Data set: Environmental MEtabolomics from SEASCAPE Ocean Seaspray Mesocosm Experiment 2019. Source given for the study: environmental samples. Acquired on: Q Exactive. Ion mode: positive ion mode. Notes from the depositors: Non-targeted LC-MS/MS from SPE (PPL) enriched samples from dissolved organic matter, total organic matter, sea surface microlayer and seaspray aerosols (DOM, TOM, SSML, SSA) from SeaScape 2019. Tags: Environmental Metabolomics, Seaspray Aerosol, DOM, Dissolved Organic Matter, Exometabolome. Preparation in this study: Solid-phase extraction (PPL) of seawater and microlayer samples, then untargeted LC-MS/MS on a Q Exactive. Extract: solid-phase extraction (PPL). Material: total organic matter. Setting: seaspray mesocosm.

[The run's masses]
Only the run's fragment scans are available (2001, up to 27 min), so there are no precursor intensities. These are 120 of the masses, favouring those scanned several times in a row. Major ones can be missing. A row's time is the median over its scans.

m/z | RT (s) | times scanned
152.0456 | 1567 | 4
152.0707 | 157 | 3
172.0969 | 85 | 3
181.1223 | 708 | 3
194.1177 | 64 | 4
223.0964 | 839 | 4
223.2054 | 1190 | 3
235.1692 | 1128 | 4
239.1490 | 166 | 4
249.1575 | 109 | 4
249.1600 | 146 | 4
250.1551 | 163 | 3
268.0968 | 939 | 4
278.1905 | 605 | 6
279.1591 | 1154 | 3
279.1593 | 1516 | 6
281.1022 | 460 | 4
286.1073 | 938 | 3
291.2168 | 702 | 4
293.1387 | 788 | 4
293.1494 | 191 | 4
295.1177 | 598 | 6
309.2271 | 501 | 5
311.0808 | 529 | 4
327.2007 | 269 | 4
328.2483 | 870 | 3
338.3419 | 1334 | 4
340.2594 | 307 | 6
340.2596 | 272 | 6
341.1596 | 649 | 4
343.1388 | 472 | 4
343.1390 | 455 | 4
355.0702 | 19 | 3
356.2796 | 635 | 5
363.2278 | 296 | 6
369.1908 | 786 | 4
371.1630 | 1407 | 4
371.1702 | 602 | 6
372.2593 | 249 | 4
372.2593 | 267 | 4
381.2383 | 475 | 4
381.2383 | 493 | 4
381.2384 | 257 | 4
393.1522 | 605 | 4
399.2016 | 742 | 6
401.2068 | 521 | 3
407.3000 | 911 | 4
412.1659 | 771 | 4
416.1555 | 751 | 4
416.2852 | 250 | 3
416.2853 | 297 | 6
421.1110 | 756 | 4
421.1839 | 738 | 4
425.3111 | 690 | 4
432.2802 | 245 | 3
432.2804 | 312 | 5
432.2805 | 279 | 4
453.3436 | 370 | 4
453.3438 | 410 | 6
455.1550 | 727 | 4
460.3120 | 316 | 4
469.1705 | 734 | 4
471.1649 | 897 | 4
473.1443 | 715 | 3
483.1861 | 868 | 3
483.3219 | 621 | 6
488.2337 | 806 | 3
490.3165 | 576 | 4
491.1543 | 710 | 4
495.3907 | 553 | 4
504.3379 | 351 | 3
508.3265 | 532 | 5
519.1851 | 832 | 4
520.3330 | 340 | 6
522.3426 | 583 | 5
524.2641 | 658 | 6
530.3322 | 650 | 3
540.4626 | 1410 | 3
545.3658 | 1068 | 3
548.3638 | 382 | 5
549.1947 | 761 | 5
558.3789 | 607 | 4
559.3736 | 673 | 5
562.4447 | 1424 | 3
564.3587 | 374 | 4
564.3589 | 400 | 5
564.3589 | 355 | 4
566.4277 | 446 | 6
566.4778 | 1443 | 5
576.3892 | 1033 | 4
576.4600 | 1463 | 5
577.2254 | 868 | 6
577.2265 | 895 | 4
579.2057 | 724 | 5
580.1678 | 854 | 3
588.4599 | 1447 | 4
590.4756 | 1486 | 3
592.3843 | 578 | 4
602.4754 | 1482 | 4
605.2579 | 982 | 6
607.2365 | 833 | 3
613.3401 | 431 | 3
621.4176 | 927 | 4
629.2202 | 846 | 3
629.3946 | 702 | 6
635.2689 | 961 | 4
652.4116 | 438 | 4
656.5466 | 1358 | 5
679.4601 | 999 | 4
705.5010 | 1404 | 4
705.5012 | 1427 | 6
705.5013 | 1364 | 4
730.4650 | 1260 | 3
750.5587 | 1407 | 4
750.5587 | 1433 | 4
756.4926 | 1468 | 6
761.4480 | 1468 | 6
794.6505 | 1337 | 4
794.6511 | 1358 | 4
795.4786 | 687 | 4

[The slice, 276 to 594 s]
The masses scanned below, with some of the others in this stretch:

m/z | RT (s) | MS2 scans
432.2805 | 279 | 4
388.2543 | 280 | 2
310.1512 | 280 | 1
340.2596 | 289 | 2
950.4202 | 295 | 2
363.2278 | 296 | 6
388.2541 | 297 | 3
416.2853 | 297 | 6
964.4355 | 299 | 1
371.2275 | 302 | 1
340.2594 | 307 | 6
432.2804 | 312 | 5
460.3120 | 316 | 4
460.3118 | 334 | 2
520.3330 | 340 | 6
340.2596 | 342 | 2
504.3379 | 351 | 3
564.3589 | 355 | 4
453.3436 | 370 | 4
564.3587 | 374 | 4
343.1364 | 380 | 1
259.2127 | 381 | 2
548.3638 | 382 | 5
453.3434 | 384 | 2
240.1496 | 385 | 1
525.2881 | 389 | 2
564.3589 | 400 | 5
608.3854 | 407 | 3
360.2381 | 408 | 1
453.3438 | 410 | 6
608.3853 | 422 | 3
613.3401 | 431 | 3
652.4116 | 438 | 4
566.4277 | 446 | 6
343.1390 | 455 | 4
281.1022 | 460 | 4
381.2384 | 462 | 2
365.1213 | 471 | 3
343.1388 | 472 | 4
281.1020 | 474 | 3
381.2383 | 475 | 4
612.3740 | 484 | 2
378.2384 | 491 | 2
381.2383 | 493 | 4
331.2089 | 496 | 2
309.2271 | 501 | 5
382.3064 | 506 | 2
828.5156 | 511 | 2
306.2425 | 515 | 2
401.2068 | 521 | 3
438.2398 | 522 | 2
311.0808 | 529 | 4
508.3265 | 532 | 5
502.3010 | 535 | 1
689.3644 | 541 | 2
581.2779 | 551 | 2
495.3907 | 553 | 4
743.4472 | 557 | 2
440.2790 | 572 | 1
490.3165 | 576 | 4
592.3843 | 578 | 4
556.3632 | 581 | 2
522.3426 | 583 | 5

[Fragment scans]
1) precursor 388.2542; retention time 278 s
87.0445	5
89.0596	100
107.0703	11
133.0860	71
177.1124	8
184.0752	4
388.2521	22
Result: Likely Octaethylene glycol, OCCOCCOCCOCCOCCOCCOCCOCCO (C16H34O9, [M+NH4]+). (p = 0.90). Likely class: Organooxygen compounds.
Fragment ions: m/z 388.2521 C16H38NO9+ (precursor); m/z 177.1124 C8H17O4+ (*CCOCCOCCOCCO); m/z 133.0860 C6H13O3+ (*CCOCCOCCO); m/z 107.0703 C4H11O3+ (*OCCOCCO); m/z 89.0596 C4H9O2+ (*CCOCCO); m/z 87.0445 C4H7O2+
Possible structures for C16H34O9 [M+NH4]+ (probability): Octaethylene glycol, OCCOCCOCCOCCOCCOCCOCCOCCO 0.90; none of these 0.10

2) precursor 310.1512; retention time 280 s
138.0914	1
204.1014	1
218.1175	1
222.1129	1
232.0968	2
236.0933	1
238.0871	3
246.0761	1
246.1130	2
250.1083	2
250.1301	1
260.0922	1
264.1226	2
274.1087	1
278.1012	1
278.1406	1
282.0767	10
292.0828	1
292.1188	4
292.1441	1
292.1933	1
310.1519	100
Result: Losses from the precursor: C2H4O2 to 250.1301. Fragments with one fitting formula: 138.0914 C8H12NO+. Formula: undetermined. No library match.

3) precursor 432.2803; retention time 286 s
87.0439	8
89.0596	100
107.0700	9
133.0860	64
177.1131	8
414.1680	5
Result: Likely Nonaethylene glycol, OCCOCCOCCOCCOCCOCCOCCOCCOCCO (C18H38O10, [M+NH4]+). (p = 0.84). Likely class: Organooxygen compounds.
Fragment ions: m/z 177.1131 C8H17O4+ (*CCOCCOCCOCCO); m/z 133.0860 C6H13O3+ (*CCOCCOCCO); m/z 107.0700 C4H11O3+ (*OCCOCCO); m/z 89.0596 C4H9O2+ (*CCOCCO); m/z 87.0439 C4H7O2+
Possible structures for C18H38O10 [M+NH4]+ (probability): Nonaethylene glycol, OCCOCCOCCOCCOCCOCCOCCOCCOCCO 0.84; none of these 0.16

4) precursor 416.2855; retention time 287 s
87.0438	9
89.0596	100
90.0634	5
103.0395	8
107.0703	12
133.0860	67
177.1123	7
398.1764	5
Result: Ion C18H42NO9+, likely [M+NH4]+ of C18H38O9; structure open. (p = 0.91). Likely class: Organooxygen compounds.
Fragment ions: m/z 177.1123 C8H17O4+; m/z 133.0860 C6H13O3+; m/z 107.0703 C4H11O3+; m/z 103.0395 C4H7O3+; m/z 89.0596 C4H9O2+; m/z 87.0438 C4H7O2+
Possible structures for C18H38O9 [M+NH4]+ (probability): 3,6,9,12,15,18,21,24-octaoxahexacosan-1-ol, CCOCCOCCOCCOCCOCCOCCOCCOCCO 0.22; OCCOCCOCCOCCCCOCCOCCOCCOCCO 0.11; none of these 0.67

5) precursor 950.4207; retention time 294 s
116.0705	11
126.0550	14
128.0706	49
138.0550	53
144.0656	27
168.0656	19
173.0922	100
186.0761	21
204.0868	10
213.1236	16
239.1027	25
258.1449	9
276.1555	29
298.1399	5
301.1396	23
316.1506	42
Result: Composition C39H64N7O20+; not identified further. (p = 0.99). Likely class: Carboxylic acids and derivatives.
Fragment ions: m/z 298.1399 C13H20N3O5+; m/z 276.1555 C11H22N3O5+; m/z 258.1449 C11H20N3O4+; m/z 239.1027 C11H15N2O4+; m/z 213.1236 C10H17N2O3+; m/z 204.0868 C8H14NO5+; m/z 186.0761 C8H12NO4+; m/z 173.0922 C7H13N2O3+; m/z 168.0656 C8H10NO3+; m/z 144.0656 C6H10NO3+; m/z 138.0550 C7H8NO2+; m/z 128.0706 C6H10NO2+; m/z 126.0550 C6H8NO2+; m/z 116.0705 C5H10NO2+

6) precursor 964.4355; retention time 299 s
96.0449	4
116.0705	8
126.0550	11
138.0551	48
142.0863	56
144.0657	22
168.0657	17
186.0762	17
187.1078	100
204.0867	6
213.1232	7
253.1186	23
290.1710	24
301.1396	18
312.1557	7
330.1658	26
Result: Composition C40H66N7O20+; not identified further. (p = 0.91).
Fragment ions: m/z 330.1658 C14H24N3O6+; m/z 290.1710 C12H24N3O5+; m/z 213.1232 C10H17N2O3+; m/z 204.0867 C8H14NO5+; m/z 187.1078 C8H15N2O3+; m/z 186.0762 C8H12NO4+; m/z 168.0657 C8H10NO3+; m/z 144.0657 C6H10NO3+; m/z 142.0863 C7H12NO2+; m/z 138.0551 C7H8NO2+; m/z 126.0550 C6H8NO2+; m/z 116.0705 C5H10NO2+; m/z 96.0449 C5H6NO+

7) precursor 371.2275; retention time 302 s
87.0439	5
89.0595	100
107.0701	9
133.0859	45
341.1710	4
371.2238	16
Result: Likely Octaethylene glycol, OCCOCCOCCOCCOCCOCCOCCOCCO (C16H34O9, [M+H]+). (p = 0.77). Likely class: Organooxygen compounds.
Fragment ions: m/z 371.2238 C16H35O9+ (precursor); m/z 133.0859 C6H13O3+ (*CCOCCOCCO); m/z 107.0701 C4H11O3+ (*OCCOCCO); m/z 89.0595 C4H9O2+ (*CCOCCO); m/z 87.0439 C4H7O2+
Possible structures for C16H34O9 [M+H]+ (probability): Octaethylene glycol, OCCOCCOCCOCCOCCOCCOCCOCCO 0.77; none of these 0.23

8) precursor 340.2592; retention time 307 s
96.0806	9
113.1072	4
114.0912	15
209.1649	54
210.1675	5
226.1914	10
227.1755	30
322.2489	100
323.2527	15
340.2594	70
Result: Likely O=C1CCCCCNC(=O)CCCCCNC(=O)CCCCCN1 (C18H33N3O3, [M+H]+). (p = 0.75). Likely class: Lactams.
Fragment ions: m/z 340.2594 C18H34N3O3+ (precursor); m/z 322.2489 C18H32N3O2+; m/z 227.1755 C12H23N2O2+; m/z 226.1914 C12H24N3O+; m/z 209.1649 C12H21N2O+; m/z 114.0912 C6H12NO+; m/z 113.1072 C6H13N2+; m/z 96.0806 C6H10N+
Possible structures for C18H33N3O3 [M+H]+ (probability): O=C1CCCCCNC(=O)CCCCCNC(=O)CCCCCN1 0.75; none of these 0.25

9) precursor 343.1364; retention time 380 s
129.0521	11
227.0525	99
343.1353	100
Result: Ion C14H24NaO8+, likely [M+Na]+ of C14H24O8; structure open. This ion alone may not settle the call. (p = 0.75).
Fragment ions: m/z 343.1353 C14H24NaO8+ (precursor); m/z 227.0525 C8H12NaO6+; m/z 129.0521 C4H10NaO3+

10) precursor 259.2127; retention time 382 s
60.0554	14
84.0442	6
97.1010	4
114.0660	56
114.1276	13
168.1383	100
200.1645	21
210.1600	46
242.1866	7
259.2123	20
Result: Ion C12H27N4O2+, likely [M+H]+ of C12H26N4O2; structure open. (p = 0.80). Likely class: Carboxylic acids and derivatives.
Fragment ions: m/z 259.2123 C12H27N4O2+ (precursor); m/z 242.1866 C12H24N3O2+; m/z 210.1600 C11H20N3O+; m/z 200.1645 C11H22NO2+; m/z 168.1383 C10H18NO+; m/z 114.1276 C7H16N+; m/z 114.0660 C4H8N3O+; m/z 97.1010 C7H13+; m/z 84.0442 C4H6NO+

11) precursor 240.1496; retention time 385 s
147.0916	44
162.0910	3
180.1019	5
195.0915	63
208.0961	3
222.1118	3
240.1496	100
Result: Losses from the precursor: C2H7N to 195.0915. Formula candidates: C15H18N3+, score 0.85. If right, neutral C15H17N3, [M+H]+. Under C15H18N3+: assigned ions: 195.0915 C13H11N2+, 147.0916 C9H11N2+. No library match.

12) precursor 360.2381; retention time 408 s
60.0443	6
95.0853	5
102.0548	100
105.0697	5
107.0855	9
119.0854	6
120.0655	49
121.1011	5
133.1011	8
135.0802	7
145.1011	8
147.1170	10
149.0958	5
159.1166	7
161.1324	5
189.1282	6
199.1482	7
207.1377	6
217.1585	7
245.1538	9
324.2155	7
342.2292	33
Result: Ion C18H34NO6+, likely [M+H]+ of C18H33NO6; structure open. (p = 0.94).
Fragment ions: m/z 245.1538 C16H21O2+; m/z 217.1585 C15H21O+; m/z 199.1482 C15H19+; m/z 189.1282 C13H17O+; m/z 161.1324 C12H17+; m/z 159.1166 C12H15+; m/z 149.0958 C10H13O+; m/z 147.1170 C11H15+; m/z 145.1011 C11H13+; m/z 135.0802 C9H11O+; m/z 133.1011 C10H13+; m/z 121.1011 C9H13+; m/z 120.0655 C4H10NO3+; m/z 119.0854 C9H11+; m/z 107.0855 C8H11+; m/z 105.0697 C8H9+; m/z 102.0548 C4H8NO2+; m/z 95.0853 C7H11+; m/z 60.0443 C2H6NO+

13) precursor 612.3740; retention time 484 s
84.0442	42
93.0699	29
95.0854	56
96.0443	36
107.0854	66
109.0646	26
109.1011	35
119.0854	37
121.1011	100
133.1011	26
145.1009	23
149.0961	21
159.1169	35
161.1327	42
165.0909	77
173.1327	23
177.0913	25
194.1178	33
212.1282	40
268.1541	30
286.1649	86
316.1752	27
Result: Composition C32H54NO10+; not identified further. (p = 0.98).
Fragment ions: m/z 316.1752 C15H26NO6+; m/z 286.1649 C14H24NO5+; m/z 268.1541 C14H22NO4+; m/z 212.1282 C11H18NO3+; m/z 194.1178 C11H16NO2+; m/z 177.0913 C11H13O2+; m/z 173.1327 C13H17+; m/z 165.0909 C10H13O2+; m/z 161.1327 C12H17+; m/z 159.1169 C12H15+; m/z 149.0961 C10H13O+; m/z 145.1009 C11H13+; m/z 133.1011 C10H13+; m/z 121.1011 C9H13+; m/z 119.0854 C9H11+; m/z 109.1011 C8H13+; m/z 109.0646 C7H9O+; m/z 107.0854 C8H11+; m/z 96.0443 C5H6NO+; m/z 95.0854 C7H11+; m/z 93.0699 C7H9+; m/z 84.0442 C4H6NO+

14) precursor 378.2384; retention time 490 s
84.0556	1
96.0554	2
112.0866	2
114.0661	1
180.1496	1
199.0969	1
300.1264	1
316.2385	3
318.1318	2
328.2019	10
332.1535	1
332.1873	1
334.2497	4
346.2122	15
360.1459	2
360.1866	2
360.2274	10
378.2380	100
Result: Ion C20H32N3O4+, likely [M+H]+ of C20H31N3O4; structure open. (p = 0.91). Likely class: Prenol lipids.
Fragment ions: m/z 378.2380 C20H32N3O4+ (precursor); m/z 360.2274 C20H30N3O3+; m/z 346.2122 C19H28N3O3+; m/z 334.2497 C19H32N3O2+; m/z 328.2019 C19H26N3O2+; m/z 316.2385 C19H30N3O+; m/z 199.0969 C10H15O4+; m/z 180.1496 C10H18N3+; m/z 114.0661 C4H8N3O+; m/z 112.0866 C5H10N3+; m/z 96.0554 C4H6N3+; m/z 84.0556 C3H6N3+
Possible structures for C20H31N3O4 [M+H]+ (probability): COCC1(O)CC23C(=C1C(=O)O)CC(CCC2C)C31CCCN(C(=N)N)C1 (in silico) 0.11; none of these 0.89

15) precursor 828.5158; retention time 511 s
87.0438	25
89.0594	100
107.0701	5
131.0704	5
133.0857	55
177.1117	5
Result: Likely OCCOCCOCCOCCOCCOCCOCCOCCOCCOCCOCCOCCOCCOCCOCCOCCOCCOCCO (C36H74O19, [M+NH4]+). (p = 0.70). Likely class: Organooxygen compounds.
Fragment ions: m/z 177.1117 C8H17O4+ (*CCOCCOCCOCCO); m/z 133.0857 C6H13O3+ (*CCOCCOCCO); m/z 131.0704 C6H11O3+; m/z 107.0701 C4H11O3+ (*OCCOCCO); m/z 89.0594 C4H9O2+ (*CCOCCO); m/z 87.0438 C4H7O2+
Possible structures for C36H74O19 [M+NH4]+ (probability): OCCOCCOCCOCCOCCOCCOCCOCCOCCOCCOCCOCCOCCOCCOCCOCCOCCOCCO 0.70; none of these 0.30

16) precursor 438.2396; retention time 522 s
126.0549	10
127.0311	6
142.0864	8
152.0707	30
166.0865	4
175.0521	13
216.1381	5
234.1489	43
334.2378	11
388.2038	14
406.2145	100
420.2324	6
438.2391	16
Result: Losses from the precursor: CH4O to 406.2145. Fragments with one fitting formula: 152.0707 C8H10NO2+, 142.0864 C7H12NO2+, 126.0549 C6H8NO2+. Formula candidates: C23H37NO5P+, score 0.31. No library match.

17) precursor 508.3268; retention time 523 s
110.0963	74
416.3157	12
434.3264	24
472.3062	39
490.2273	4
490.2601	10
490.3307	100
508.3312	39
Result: Tentative composition C28H46NO7+. (p = 0.51).
Fragment ions: m/z 508.3312 C28H46NO7+ (precursor); m/z 472.3062 C28H42NO5+; m/z 434.3264 C26H44NO4+; m/z 416.3157 C26H42NO3+; m/z 110.0963 C7H12N+

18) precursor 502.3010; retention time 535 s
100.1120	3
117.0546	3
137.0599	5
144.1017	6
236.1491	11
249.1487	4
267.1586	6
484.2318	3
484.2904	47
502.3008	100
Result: Tentative composition C25H44NO9+. (p = 0.64).
Fragment ions: m/z 502.3008 C25H44NO9+ (precursor); m/z 484.2904 C25H42NO8+; m/z 267.1586 C15H23O4+; m/z 249.1487 C15H21O3+; m/z 236.1491 C10H22NO5+; m/z 144.1017 C7H14NO2+; m/z 137.0599 C8H9O2+; m/z 117.0546 C5H9O3+; m/z 100.1120 C6H14N+

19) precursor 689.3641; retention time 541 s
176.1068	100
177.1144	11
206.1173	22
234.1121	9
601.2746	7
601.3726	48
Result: Formula candidates: C36H53N2O11+, score 0.27. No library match.

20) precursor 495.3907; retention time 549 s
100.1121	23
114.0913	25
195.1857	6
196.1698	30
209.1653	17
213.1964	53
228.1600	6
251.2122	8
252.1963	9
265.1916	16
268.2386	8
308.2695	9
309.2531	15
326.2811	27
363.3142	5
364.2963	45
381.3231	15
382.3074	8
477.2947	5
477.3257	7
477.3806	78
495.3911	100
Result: Ion C27H51N4O4+, likely [M+H]+ of C27H50N4O4; structure open. (p = 0.89). Likely class: Lactams.
Fragment ions: m/z 495.3911 C27H51N4O4+ (precursor); m/z 477.3806 C27H49N4O3+; m/z 381.3231 C21H41N4O2+; m/z 364.2963 C21H38N3O2+; m/z 309.2531 C18H33N2O2+; m/z 308.2695 C18H34N3O+; m/z 268.2386 C15H30N3O+; m/z 265.1916 C15H25N2O2+; m/z 252.1963 C15H26NO2+; m/z 251.2122 C15H27N2O+; m/z 228.1600 C12H22NO3+; m/z 213.1964 C12H25N2O+; m/z 209.1653 C12H21N2O+; m/z 196.1698 C12H22NO+; m/z 195.1857 C12H23N2+; m/z 114.0913 C6H12NO+; m/z 100.1121 C6H14N+

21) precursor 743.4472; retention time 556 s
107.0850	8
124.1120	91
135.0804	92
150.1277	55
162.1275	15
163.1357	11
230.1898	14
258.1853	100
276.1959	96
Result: Fragments with one fitting formula: 162.1275 C11H16N+, 150.1277 C10H16N+, 135.0804 C9H11O+, 124.1120 C8H14N+, 107.0850 C8H11+. Formula candidates: C41H63N2O10+, score 0.26. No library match.

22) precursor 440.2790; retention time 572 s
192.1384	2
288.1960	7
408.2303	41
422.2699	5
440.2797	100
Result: Tentative composition C27H38NO4+. (p = 0.74).
Fragment ions: m/z 440.2797 C27H38NO4+ (precursor); m/z 422.2699 C27H36NO3+; m/z 408.2303 C26H32O4+•; m/z 288.1960 C18H26NO2+; m/z 192.1384 C12H18NO+

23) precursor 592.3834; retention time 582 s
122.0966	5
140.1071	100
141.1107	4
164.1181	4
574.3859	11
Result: Tentative composition C33H54NO8+. This scan alone may not settle the call. (p = 0.85).
Fragment ions: m/z 140.1071 C8H14NO+; m/z 122.0966 C8H12N+

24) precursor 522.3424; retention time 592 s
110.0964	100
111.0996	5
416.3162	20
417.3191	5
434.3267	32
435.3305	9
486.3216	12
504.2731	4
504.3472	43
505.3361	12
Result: Ion C29H48NO7+, likely [M+H]+ of C29H47NO7; structure open. This scan alone may not settle the call. (p = 0.76).
Fragment ions: m/z 486.3216 C29H44NO5+; m/z 434.3267 C26H44NO4+; m/z 416.3162 C26H42NO3+; m/z 110.0964 C7H12N+

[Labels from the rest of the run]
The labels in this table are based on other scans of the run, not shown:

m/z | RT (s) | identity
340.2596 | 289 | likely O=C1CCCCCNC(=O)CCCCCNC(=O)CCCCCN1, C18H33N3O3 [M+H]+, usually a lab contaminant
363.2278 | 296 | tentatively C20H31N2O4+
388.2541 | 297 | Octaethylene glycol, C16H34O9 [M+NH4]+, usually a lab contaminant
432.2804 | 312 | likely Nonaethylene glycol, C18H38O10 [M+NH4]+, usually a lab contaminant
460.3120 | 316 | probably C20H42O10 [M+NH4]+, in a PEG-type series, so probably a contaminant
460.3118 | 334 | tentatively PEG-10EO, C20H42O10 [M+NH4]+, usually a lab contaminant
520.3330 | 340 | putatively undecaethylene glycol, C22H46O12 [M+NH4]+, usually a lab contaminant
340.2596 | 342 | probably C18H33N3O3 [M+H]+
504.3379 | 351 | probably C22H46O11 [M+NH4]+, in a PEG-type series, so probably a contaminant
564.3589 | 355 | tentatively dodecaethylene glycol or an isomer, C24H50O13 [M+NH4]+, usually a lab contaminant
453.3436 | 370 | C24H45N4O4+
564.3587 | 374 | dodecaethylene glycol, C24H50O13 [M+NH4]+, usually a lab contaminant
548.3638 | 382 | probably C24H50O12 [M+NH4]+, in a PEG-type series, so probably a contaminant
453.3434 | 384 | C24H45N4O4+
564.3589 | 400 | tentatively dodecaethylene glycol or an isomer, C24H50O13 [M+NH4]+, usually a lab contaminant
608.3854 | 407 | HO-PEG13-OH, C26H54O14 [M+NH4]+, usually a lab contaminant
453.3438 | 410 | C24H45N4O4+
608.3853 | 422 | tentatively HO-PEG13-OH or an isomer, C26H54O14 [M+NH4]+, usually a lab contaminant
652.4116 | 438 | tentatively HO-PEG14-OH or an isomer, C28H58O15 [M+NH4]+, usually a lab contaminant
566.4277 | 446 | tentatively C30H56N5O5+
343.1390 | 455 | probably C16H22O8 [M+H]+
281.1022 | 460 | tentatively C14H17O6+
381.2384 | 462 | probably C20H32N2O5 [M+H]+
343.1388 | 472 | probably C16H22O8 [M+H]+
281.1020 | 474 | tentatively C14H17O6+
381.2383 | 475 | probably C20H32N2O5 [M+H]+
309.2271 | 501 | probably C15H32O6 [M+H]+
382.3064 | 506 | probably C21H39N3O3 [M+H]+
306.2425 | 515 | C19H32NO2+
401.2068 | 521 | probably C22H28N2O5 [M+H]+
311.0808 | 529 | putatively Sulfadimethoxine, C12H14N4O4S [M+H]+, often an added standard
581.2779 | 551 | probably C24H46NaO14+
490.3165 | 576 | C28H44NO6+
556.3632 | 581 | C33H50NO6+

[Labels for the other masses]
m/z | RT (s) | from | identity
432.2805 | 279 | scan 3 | likely Nonaethylene glycol, C18H38O10 [M+NH4]+, usually a lab contaminant
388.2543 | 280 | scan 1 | likely Octaethylene glycol, C16H34O9 [M+NH4]+, usually a lab contaminant
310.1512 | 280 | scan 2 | unknown
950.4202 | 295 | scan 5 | C39H64N7O20+
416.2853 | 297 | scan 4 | probably C18H38O9 [M+NH4]+, in a PEG-type series, so probably a contaminant
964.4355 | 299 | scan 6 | C40H66N7O20+
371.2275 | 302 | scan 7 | likely Octaethylene glycol, C16H34O9 [M+H]+, usually a lab contaminant
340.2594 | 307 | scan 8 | likely O=C1CCCCCNC(=O)CCCCCNC(=O)CCCCCN1, C18H33N3O3 [M+H]+, usually a lab contaminant
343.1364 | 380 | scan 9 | probably C14H24O8 [M+Na]+
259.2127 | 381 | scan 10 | probably C12H26N4O2 [M+H]+
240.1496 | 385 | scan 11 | unknown
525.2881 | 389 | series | probably a PEG-type polymer or detergent, in a series with steps of C2H4O
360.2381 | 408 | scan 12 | probably C18H33NO6 [M+H]+
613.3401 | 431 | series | probably a PEG-type polymer or detergent, in a series with steps of C2H4O
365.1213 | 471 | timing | probably [M+Na]+ of the molecule that gives 343.1388 (C16H22O8)
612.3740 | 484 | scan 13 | C32H54NO10+
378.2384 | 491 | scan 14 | probably C20H31N3O4 [M+H]+
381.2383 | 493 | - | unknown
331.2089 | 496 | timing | probably [M+Na]+ of the molecule that gives 309.2271 (C15H32O6)
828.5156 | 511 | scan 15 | likely OCCOCCOCCOCCOCCOCCOCCOCCOCCOCCOCCOCCOCCOCCOCCOCCOCCOCCO, C36H74O19 [M+NH4]+, usually a lab contaminant
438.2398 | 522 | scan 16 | unknown
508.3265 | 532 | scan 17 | tentatively C28H46NO7+
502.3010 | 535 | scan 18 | tentatively C25H44NO9+
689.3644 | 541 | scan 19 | unknown
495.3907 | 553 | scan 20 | probably C27H50N4O4 [M+H]+
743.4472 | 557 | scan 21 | unknown
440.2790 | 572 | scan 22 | tentatively C27H38NO4+
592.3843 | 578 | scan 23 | tentatively C33H54NO8+
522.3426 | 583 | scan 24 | probably C29H47NO7 [M+H]+

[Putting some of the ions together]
- At 472 s, 2 masses probably come from one molecule, C16H22O8: 343.1388 [M+H]+ and 365.1213 [M+Na]+.
- At 501 s, 2 masses probably come from one molecule, C15H32O6: 309.2271 [M+H]+ and 331.2089 [M+Na]+.